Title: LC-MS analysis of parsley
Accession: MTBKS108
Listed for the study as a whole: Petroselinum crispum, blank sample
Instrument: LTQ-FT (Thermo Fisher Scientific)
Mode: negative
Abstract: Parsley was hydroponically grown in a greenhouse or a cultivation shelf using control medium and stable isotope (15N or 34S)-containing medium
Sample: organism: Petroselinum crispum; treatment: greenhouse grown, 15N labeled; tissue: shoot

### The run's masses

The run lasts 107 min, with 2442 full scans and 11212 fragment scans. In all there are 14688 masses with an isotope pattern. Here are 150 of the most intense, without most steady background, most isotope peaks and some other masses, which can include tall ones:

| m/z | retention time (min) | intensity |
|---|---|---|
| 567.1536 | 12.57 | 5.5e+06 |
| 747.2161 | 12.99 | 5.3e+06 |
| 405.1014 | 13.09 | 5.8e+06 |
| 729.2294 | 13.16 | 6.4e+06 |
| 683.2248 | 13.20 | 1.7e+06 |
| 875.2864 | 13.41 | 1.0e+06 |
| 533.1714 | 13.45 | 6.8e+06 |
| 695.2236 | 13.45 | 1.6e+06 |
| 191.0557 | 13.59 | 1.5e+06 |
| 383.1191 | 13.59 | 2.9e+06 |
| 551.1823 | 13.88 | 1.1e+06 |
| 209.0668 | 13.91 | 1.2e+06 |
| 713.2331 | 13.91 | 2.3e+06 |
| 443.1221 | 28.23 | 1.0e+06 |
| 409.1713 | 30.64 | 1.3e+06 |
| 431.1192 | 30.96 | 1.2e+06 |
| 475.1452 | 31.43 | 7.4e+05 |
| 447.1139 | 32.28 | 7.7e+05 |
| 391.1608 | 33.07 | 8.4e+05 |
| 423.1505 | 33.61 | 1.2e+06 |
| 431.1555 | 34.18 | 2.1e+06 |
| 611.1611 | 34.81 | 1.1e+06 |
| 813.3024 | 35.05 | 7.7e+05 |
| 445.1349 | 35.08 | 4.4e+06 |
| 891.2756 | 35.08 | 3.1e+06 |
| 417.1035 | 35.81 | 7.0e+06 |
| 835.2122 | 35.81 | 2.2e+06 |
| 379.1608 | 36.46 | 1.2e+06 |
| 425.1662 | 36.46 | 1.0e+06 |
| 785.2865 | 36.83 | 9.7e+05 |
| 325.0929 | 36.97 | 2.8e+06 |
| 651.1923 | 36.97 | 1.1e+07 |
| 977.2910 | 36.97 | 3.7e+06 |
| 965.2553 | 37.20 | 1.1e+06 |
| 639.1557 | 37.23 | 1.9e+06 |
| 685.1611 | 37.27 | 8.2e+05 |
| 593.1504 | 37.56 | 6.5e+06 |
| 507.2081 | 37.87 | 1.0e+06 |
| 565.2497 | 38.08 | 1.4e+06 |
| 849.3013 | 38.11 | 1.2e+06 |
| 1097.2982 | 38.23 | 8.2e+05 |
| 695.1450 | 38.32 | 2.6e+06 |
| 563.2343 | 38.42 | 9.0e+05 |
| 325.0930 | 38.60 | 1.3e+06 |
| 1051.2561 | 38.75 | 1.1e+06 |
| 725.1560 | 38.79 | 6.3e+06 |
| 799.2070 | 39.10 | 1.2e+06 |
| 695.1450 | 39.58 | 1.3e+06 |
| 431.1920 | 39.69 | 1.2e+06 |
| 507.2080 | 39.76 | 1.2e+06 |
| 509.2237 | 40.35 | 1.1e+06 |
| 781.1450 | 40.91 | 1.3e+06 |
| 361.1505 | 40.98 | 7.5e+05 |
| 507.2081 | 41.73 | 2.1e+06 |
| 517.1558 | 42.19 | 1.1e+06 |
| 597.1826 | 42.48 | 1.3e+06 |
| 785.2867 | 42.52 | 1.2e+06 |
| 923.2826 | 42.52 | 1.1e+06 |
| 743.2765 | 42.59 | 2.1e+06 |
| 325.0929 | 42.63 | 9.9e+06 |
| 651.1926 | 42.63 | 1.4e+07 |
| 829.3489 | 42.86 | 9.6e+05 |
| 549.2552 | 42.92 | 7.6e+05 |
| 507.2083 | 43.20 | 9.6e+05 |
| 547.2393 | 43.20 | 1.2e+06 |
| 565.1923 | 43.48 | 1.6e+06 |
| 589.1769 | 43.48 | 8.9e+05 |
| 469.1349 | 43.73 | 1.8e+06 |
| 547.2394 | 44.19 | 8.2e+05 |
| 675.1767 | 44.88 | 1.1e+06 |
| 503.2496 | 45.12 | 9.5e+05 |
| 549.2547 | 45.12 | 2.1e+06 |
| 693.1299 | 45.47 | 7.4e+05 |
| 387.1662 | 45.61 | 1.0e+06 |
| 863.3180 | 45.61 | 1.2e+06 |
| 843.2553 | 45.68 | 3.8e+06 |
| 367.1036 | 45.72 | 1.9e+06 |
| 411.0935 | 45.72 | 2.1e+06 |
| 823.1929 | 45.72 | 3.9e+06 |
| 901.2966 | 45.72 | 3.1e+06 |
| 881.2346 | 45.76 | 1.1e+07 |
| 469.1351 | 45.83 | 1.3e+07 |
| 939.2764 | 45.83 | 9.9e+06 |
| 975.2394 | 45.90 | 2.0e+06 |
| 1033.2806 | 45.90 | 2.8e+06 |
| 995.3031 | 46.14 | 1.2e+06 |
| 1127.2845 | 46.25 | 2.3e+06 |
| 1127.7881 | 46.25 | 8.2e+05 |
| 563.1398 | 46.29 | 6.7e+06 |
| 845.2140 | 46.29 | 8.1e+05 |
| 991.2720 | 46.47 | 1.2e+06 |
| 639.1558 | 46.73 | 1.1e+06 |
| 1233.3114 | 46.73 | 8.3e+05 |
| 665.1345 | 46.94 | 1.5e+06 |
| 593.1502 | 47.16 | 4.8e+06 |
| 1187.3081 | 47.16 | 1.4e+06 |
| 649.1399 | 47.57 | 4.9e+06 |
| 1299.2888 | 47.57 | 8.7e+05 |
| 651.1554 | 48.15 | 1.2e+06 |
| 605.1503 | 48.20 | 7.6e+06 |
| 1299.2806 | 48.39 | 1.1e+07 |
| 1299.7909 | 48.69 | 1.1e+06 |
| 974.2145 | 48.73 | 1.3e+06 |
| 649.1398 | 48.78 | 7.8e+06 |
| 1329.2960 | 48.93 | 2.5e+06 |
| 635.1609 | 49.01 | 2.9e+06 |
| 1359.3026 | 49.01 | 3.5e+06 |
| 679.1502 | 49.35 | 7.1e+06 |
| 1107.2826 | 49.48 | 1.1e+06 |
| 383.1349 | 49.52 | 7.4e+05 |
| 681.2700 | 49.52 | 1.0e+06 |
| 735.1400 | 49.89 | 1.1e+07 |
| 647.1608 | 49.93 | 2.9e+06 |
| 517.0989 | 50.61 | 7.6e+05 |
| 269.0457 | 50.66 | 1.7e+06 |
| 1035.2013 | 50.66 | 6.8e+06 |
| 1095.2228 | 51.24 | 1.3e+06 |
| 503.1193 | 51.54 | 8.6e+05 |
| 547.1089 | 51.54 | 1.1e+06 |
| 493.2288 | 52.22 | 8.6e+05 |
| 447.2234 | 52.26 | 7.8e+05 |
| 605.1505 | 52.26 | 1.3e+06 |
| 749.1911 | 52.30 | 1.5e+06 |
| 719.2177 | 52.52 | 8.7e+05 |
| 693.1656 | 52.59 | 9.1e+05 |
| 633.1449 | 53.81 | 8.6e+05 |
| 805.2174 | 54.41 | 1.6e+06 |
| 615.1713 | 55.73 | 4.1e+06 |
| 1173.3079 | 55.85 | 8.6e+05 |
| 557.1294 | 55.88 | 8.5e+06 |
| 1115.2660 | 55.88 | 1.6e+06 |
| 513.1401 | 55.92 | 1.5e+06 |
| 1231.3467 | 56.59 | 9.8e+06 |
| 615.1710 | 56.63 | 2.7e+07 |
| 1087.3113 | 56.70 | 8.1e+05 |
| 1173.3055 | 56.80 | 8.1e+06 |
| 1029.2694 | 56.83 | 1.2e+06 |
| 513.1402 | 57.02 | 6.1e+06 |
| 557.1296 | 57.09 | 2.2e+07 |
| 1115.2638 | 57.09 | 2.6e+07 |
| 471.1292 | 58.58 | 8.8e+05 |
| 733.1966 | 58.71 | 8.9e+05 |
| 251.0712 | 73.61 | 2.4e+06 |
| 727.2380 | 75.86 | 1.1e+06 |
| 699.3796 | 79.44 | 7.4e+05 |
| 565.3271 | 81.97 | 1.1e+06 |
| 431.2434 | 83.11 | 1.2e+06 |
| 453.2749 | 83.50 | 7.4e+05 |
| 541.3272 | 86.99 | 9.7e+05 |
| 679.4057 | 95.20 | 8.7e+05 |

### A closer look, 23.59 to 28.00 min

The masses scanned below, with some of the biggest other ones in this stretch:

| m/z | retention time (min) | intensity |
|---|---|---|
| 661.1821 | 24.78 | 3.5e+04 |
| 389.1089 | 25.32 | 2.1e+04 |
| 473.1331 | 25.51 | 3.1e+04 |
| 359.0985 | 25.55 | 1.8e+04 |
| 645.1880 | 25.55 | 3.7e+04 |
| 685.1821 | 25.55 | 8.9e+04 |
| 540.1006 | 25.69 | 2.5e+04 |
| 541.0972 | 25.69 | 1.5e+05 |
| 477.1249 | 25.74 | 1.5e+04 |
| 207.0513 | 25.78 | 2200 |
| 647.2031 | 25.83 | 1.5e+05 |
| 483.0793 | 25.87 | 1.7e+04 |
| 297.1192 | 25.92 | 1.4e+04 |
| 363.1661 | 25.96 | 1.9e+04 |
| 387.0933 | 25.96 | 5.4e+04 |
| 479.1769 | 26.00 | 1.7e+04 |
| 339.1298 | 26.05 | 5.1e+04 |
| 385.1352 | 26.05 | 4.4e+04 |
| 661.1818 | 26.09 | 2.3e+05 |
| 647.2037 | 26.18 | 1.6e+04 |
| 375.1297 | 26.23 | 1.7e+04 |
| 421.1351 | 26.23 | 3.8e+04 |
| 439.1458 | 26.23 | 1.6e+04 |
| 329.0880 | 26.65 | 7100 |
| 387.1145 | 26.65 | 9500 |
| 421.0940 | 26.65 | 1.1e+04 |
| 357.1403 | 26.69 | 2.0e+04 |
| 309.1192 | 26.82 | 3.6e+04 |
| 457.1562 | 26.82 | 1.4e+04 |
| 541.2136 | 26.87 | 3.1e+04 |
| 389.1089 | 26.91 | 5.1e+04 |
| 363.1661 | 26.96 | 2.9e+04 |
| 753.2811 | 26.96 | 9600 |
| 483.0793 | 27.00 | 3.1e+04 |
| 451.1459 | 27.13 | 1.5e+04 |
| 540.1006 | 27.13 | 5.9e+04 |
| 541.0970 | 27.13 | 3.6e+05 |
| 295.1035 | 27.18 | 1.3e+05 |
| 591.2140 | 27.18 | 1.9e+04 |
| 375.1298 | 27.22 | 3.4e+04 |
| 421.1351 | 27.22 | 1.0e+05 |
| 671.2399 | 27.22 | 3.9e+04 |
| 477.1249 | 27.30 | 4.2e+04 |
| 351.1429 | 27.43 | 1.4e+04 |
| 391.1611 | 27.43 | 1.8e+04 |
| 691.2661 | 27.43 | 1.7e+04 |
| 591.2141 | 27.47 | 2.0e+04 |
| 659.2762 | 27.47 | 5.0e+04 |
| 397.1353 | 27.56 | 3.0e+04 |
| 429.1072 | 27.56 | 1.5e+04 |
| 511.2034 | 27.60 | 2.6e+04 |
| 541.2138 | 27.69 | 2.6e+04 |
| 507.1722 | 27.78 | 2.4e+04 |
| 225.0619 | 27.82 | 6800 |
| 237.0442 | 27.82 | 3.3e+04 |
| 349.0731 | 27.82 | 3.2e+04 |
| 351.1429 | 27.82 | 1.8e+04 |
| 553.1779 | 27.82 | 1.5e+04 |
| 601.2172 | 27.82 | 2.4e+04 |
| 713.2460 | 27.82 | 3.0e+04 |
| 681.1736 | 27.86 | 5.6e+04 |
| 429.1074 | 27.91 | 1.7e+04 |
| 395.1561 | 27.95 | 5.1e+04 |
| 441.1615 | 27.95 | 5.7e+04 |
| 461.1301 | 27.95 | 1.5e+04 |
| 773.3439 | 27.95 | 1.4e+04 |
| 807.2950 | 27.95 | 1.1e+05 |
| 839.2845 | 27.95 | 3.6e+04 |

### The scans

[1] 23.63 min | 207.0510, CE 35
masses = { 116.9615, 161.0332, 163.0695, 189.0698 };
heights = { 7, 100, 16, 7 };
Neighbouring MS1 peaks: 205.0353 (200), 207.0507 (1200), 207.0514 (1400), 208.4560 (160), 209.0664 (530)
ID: Ion formula probably C7H11O7-. This scan alone may not settle the call. Some main peaks are unassigned, so the spectrum may be mixed.

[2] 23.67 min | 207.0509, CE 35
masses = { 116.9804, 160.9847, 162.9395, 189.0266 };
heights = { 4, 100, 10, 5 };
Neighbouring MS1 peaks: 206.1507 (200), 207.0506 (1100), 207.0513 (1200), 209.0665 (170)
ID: Ion formula probably C7H11O7-. This scan alone may not settle the call. Some main peaks are unassigned, so the spectrum may be mixed. The spectrum may be mixed.

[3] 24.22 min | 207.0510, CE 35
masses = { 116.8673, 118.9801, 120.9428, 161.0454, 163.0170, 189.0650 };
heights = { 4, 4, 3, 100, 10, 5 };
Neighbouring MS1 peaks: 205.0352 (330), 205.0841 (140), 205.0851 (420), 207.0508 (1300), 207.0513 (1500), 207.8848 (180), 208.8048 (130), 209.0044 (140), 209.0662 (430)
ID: Ion formula C7H11O7-; adduct and structure open. Estimated probability 0.93.
Assigned peaks:
161.0454: C6H9O5-

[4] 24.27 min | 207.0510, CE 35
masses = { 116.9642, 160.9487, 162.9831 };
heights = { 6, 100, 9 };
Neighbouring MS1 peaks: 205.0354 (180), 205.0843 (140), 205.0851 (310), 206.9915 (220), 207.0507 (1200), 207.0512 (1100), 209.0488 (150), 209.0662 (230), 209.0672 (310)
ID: Ion formula probably C7H11O7-. Some main peaks are unassigned, so the spectrum may be mixed. The spectrum may be mixed.

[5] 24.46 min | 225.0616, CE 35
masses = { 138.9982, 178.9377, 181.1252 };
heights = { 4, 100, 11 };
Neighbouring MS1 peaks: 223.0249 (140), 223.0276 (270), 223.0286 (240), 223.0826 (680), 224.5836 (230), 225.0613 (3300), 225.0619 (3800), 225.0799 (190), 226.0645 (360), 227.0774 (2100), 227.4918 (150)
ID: Ion formula probably C7H13O8-. This scan alone may not settle the call. Some main peaks are unassigned, so the spectrum may be mixed. The spectrum may be mixed.

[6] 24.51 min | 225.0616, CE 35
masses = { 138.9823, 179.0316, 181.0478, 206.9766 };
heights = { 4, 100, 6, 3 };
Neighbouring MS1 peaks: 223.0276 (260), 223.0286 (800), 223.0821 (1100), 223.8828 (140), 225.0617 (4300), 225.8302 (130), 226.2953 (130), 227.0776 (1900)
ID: Ion formula probably C7H13O8-. This scan alone may not settle the call. Some main peaks are unassigned, so the spectrum may be mixed.

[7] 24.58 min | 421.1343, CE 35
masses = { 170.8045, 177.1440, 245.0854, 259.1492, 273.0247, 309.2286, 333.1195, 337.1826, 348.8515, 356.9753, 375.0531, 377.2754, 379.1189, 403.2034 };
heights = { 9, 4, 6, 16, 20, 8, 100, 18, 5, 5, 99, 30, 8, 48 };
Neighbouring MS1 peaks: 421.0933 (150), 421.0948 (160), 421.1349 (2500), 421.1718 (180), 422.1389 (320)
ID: Ion formula probably C17H25O12-. This scan alone may not settle the call. Some main peaks are unassigned, so the spectrum may be mixed.

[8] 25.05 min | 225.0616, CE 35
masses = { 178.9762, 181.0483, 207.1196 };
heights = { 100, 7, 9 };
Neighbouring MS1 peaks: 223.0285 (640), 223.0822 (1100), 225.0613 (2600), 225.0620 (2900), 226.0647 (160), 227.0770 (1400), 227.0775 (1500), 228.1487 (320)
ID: Ion formula probably C7H13O8-. This scan alone may not settle the call. Some main peaks are unassigned, so the spectrum may be mixed.

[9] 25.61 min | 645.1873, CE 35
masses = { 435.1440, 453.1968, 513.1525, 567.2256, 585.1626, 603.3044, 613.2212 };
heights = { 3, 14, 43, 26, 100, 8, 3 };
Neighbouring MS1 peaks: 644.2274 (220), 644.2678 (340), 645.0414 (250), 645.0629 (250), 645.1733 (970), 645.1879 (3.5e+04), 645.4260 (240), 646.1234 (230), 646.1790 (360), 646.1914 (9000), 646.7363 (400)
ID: Formula only (level 4): C32H33F3N2O7S, [M-H]-.
Assigned peaks:
567.2256: C32H32F3NO5-•
585.1626: C30H29F2NO7S-•

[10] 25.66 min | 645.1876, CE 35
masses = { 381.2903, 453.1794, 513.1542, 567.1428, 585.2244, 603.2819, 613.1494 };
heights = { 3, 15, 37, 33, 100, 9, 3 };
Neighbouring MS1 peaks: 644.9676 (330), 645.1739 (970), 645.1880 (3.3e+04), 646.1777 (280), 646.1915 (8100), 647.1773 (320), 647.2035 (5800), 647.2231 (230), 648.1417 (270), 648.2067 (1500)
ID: Level 4: C32H33F3N2O7S | [M-H]-.
Assigned peaks:
567.1428: C26H26F3N2O7S-
585.2244: C31H32F3N2O6-

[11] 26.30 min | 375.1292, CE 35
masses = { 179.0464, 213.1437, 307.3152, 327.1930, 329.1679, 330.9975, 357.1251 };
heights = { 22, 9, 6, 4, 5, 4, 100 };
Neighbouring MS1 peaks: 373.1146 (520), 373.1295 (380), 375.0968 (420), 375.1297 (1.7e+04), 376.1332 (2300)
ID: Ion formula C16H23O10-; adduct and structure open. This ion alone may not settle the call. Some main peaks are unassigned, so the spectrum may be mixed.

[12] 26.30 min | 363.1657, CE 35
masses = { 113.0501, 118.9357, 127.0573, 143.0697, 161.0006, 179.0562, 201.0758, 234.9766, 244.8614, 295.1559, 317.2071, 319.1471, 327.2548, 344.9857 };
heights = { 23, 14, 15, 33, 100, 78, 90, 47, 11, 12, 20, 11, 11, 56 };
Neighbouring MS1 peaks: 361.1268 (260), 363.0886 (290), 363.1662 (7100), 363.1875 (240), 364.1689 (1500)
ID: Ion formula probably C16H27O9-. This ion alone may not settle the call. Some main peaks are unassigned, so the spectrum may be mixed.

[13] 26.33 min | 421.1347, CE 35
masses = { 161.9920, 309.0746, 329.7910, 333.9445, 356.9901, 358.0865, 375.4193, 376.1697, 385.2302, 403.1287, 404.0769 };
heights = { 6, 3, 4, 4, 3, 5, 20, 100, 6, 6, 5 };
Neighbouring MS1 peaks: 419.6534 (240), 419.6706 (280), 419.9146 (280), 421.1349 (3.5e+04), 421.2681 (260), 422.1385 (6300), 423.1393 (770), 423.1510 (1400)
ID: Ion formula C17H25O12-; adduct and structure open. This scan alone may not settle the call. Some main peaks are unassigned, so the spectrum may be mixed.

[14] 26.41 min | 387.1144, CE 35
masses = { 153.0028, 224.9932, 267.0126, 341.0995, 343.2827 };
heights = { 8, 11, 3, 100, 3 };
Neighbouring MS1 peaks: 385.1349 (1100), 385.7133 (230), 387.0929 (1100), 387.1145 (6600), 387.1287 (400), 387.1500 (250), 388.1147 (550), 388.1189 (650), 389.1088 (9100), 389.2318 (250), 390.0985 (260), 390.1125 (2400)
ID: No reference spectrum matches. Tentative formulas, best first: C16H24N2O5PS-, score 0.09.

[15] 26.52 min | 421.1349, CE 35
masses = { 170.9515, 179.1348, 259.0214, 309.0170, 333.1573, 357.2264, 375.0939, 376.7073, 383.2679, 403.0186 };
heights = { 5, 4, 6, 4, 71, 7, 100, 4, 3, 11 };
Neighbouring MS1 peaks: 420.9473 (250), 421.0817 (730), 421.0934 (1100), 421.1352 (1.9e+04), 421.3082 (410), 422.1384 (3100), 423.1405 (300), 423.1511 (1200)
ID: Ion formula probably C17H25O12-. This ion alone may not settle the call. Estimated probability 0.64.
Assigned peaks:
375.0939: C15H19O11-

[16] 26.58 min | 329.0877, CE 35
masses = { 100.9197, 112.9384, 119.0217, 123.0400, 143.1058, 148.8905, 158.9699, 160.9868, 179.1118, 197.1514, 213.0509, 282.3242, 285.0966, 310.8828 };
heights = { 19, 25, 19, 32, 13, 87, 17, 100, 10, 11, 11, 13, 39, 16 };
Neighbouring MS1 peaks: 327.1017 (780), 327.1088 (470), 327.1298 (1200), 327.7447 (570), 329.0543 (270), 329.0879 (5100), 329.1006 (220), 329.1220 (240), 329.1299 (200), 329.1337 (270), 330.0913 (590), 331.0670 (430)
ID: Ion formula probably C14H17O9-. Some main peaks are unassigned, so the spectrum may be mixed.

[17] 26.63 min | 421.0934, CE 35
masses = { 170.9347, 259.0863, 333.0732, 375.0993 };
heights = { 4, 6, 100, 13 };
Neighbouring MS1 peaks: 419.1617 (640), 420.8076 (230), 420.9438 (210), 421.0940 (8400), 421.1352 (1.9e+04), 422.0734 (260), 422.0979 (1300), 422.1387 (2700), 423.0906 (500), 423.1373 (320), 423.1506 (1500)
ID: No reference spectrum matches. Tentative formulas, best first: C15H23N2O8P2-, score 0.10. The spectrum may be mixed.

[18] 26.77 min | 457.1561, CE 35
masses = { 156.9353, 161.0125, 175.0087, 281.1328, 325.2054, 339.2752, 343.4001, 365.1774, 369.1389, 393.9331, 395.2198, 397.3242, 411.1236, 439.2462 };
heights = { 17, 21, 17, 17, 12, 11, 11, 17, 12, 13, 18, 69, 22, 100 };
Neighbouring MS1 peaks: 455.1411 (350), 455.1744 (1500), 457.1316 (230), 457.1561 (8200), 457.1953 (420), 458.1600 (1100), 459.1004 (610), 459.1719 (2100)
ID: Ion formula probably C17H29O14-. This scan alone may not settle the call. Some main peaks are unassigned, so the spectrum may be mixed.

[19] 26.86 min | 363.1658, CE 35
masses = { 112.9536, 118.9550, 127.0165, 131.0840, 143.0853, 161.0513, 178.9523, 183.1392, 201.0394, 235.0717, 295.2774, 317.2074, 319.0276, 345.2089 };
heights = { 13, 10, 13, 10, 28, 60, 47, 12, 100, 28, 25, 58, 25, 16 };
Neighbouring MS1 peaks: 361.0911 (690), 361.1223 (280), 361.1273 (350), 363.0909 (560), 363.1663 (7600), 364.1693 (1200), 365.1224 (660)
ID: Ion formula probably C16H27O9-. This ion alone may not settle the call. Some main peaks are unassigned, so the spectrum may be mixed.

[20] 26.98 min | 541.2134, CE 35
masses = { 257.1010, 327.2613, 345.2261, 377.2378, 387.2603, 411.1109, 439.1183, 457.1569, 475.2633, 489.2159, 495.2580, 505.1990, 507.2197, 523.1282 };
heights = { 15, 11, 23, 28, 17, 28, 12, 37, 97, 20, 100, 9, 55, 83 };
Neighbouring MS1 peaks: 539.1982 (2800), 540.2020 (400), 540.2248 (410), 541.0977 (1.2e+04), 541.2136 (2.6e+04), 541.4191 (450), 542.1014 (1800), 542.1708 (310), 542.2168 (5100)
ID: Ion formula probably C22H37O15-. This scan alone may not settle the call. Some main peaks are unassigned, so the spectrum may be mixed.

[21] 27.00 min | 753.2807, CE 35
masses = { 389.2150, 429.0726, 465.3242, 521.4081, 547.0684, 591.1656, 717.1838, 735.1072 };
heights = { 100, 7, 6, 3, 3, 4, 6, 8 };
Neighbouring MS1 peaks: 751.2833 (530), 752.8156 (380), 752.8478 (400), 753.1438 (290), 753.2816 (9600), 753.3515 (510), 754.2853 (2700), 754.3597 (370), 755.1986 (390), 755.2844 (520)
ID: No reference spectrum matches. Tentative formulas, best first: C37H45N4O11S-, score 0.12.

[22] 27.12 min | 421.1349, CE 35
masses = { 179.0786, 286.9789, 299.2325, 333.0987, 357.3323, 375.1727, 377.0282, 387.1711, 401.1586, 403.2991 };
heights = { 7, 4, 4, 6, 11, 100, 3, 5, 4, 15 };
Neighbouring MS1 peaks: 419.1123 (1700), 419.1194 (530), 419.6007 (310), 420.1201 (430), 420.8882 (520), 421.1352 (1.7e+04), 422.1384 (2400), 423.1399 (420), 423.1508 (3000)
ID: Ion formula probably C17H25O12-. This ion alone may not settle the call. Some main peaks are unassigned, so the spectrum may be mixed.

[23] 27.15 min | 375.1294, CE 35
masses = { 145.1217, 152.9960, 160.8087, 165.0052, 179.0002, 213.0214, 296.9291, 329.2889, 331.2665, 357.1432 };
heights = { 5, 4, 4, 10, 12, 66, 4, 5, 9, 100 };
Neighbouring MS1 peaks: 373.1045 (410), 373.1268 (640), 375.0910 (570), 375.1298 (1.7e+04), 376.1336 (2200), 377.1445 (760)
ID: Ion formula probably C16H23O10-. This scan alone may not settle the call. Some main peaks are unassigned, so the spectrum may be mixed.

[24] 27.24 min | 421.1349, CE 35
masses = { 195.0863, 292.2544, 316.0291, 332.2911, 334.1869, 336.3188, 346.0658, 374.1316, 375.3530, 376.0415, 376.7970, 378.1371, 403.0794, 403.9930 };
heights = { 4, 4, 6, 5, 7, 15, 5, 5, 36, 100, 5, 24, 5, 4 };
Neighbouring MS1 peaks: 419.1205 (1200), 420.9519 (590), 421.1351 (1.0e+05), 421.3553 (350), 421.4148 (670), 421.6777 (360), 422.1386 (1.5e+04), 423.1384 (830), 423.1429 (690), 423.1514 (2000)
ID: Ion formula probably C17H25O12-. This ion alone may not settle the call. Some main peaks are unassigned, so the spectrum may be mixed.

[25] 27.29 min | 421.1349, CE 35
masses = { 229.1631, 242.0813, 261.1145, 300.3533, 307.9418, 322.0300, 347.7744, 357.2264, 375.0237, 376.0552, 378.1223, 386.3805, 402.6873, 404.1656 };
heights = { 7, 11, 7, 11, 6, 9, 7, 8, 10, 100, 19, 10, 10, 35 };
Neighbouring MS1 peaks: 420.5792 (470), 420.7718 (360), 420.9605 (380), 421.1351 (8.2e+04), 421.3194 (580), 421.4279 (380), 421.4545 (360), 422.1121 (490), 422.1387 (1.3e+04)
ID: Ion formula probably C17H25O12-. This ion alone may not settle the call. Some main peaks are unassigned, so the spectrum may be mixed.

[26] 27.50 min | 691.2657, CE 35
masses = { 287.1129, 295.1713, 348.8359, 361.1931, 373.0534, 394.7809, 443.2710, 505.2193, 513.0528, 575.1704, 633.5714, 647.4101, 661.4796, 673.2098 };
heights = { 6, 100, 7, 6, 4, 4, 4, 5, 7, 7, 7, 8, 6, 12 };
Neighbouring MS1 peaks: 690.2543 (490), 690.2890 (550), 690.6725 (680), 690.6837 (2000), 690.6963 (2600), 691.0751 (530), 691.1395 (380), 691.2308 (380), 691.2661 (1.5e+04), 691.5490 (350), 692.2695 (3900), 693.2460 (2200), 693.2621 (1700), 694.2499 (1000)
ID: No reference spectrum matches. Tentative formulas, best first: C40H39N2O9-, score 0.18.

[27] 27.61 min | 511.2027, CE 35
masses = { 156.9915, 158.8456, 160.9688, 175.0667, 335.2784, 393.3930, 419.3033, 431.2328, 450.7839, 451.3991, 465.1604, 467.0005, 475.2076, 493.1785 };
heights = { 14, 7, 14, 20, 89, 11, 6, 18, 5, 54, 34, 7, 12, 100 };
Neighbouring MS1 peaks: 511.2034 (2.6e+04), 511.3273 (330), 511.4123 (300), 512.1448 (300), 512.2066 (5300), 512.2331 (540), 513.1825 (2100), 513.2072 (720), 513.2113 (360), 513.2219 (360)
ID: Ion formula probably C21H35O14-. Some main peaks are unassigned, so the spectrum may be mixed.

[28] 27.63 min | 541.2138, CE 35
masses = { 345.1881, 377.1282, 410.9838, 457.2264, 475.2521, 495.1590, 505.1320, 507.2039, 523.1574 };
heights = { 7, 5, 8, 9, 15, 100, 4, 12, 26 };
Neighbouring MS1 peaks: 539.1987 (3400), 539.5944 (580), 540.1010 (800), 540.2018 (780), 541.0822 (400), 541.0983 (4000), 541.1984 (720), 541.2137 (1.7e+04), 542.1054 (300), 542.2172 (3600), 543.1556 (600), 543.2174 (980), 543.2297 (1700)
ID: Ion formula probably C22H37O15-. This scan alone may not settle the call. Some main peaks are unassigned, so the spectrum may be mixed.

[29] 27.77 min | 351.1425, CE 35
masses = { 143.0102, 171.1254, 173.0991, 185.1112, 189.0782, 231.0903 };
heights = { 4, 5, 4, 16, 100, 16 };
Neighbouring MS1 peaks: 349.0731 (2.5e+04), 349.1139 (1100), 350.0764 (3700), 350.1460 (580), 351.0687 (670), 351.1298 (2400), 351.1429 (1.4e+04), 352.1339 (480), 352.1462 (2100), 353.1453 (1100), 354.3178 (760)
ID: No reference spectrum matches. Formula: undetermined.

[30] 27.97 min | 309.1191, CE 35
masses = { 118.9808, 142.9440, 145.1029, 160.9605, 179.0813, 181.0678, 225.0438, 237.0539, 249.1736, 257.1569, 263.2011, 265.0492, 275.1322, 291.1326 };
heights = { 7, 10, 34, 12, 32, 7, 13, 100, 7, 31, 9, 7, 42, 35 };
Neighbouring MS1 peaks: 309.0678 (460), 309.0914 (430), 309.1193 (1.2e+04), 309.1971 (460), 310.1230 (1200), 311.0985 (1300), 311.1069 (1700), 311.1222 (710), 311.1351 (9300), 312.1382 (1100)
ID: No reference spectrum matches. Formula: undetermined. Mass differences fit H2S to 275.1322.

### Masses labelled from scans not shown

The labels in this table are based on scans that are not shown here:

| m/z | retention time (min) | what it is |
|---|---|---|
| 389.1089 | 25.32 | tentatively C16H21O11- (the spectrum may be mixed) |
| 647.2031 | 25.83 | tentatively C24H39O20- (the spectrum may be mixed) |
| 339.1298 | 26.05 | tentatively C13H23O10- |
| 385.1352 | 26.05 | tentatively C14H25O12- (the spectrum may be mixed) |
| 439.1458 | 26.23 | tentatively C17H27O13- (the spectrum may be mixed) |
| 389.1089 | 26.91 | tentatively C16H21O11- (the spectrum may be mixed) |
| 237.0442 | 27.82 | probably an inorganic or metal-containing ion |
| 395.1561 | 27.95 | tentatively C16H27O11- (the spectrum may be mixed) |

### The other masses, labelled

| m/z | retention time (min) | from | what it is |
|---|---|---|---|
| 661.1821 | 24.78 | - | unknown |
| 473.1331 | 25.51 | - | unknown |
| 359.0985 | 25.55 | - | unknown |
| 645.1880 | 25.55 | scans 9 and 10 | probably C32H33F3N2O7S [M-H]- |
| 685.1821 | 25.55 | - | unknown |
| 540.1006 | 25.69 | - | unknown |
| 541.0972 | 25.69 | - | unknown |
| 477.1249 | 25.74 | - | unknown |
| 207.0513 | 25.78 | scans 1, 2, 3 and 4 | tentatively C7H11O7- (the spectrum may be mixed) |
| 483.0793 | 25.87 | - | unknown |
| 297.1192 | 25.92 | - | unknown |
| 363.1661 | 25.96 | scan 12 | tentatively C16H27O9- (the spectrum may be mixed) |
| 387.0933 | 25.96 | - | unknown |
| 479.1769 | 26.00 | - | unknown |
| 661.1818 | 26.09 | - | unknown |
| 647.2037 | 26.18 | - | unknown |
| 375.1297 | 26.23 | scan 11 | probably C16H23O10- (the spectrum may be mixed) |
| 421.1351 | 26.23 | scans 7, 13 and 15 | tentatively C17H25O12- (the spectrum may be mixed) |
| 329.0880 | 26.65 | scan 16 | tentatively C14H17O9- (the spectrum may be mixed) |
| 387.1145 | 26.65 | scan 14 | unknown |
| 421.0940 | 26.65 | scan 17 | unknown |
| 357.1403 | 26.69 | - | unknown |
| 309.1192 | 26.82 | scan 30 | unknown |
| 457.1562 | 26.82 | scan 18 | tentatively C17H29O14- (the spectrum may be mixed) |
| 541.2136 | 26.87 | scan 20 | tentatively C22H37O15- (the spectrum may be mixed) |
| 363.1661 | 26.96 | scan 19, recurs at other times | tentatively C16H27O9- (the spectrum may be mixed) (perhaps background, or a peak's tail) |
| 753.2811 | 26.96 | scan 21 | unknown |
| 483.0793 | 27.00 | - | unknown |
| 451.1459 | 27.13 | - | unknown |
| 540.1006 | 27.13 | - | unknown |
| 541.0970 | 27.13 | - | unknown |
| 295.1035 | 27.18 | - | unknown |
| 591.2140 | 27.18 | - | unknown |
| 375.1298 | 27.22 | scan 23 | tentatively C16H23O10- (the spectrum may be mixed) |
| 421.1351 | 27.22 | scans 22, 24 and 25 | tentatively C17H25O12- (the spectrum may be mixed) |
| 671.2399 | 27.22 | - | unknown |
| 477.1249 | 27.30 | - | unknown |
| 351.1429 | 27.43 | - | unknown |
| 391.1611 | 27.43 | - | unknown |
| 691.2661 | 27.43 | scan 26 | unknown |
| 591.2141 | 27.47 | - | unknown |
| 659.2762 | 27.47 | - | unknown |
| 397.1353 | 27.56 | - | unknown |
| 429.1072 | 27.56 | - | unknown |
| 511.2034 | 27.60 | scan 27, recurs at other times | tentatively C21H35O14- (the spectrum may be mixed) (perhaps background, or a peak's tail) |
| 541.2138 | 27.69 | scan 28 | tentatively C22H37O15- (the spectrum may be mixed) |
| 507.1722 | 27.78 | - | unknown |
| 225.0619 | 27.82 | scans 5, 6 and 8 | tentatively C7H13O8- (the spectrum may be mixed) |
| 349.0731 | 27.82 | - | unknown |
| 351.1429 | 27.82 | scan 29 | unknown |
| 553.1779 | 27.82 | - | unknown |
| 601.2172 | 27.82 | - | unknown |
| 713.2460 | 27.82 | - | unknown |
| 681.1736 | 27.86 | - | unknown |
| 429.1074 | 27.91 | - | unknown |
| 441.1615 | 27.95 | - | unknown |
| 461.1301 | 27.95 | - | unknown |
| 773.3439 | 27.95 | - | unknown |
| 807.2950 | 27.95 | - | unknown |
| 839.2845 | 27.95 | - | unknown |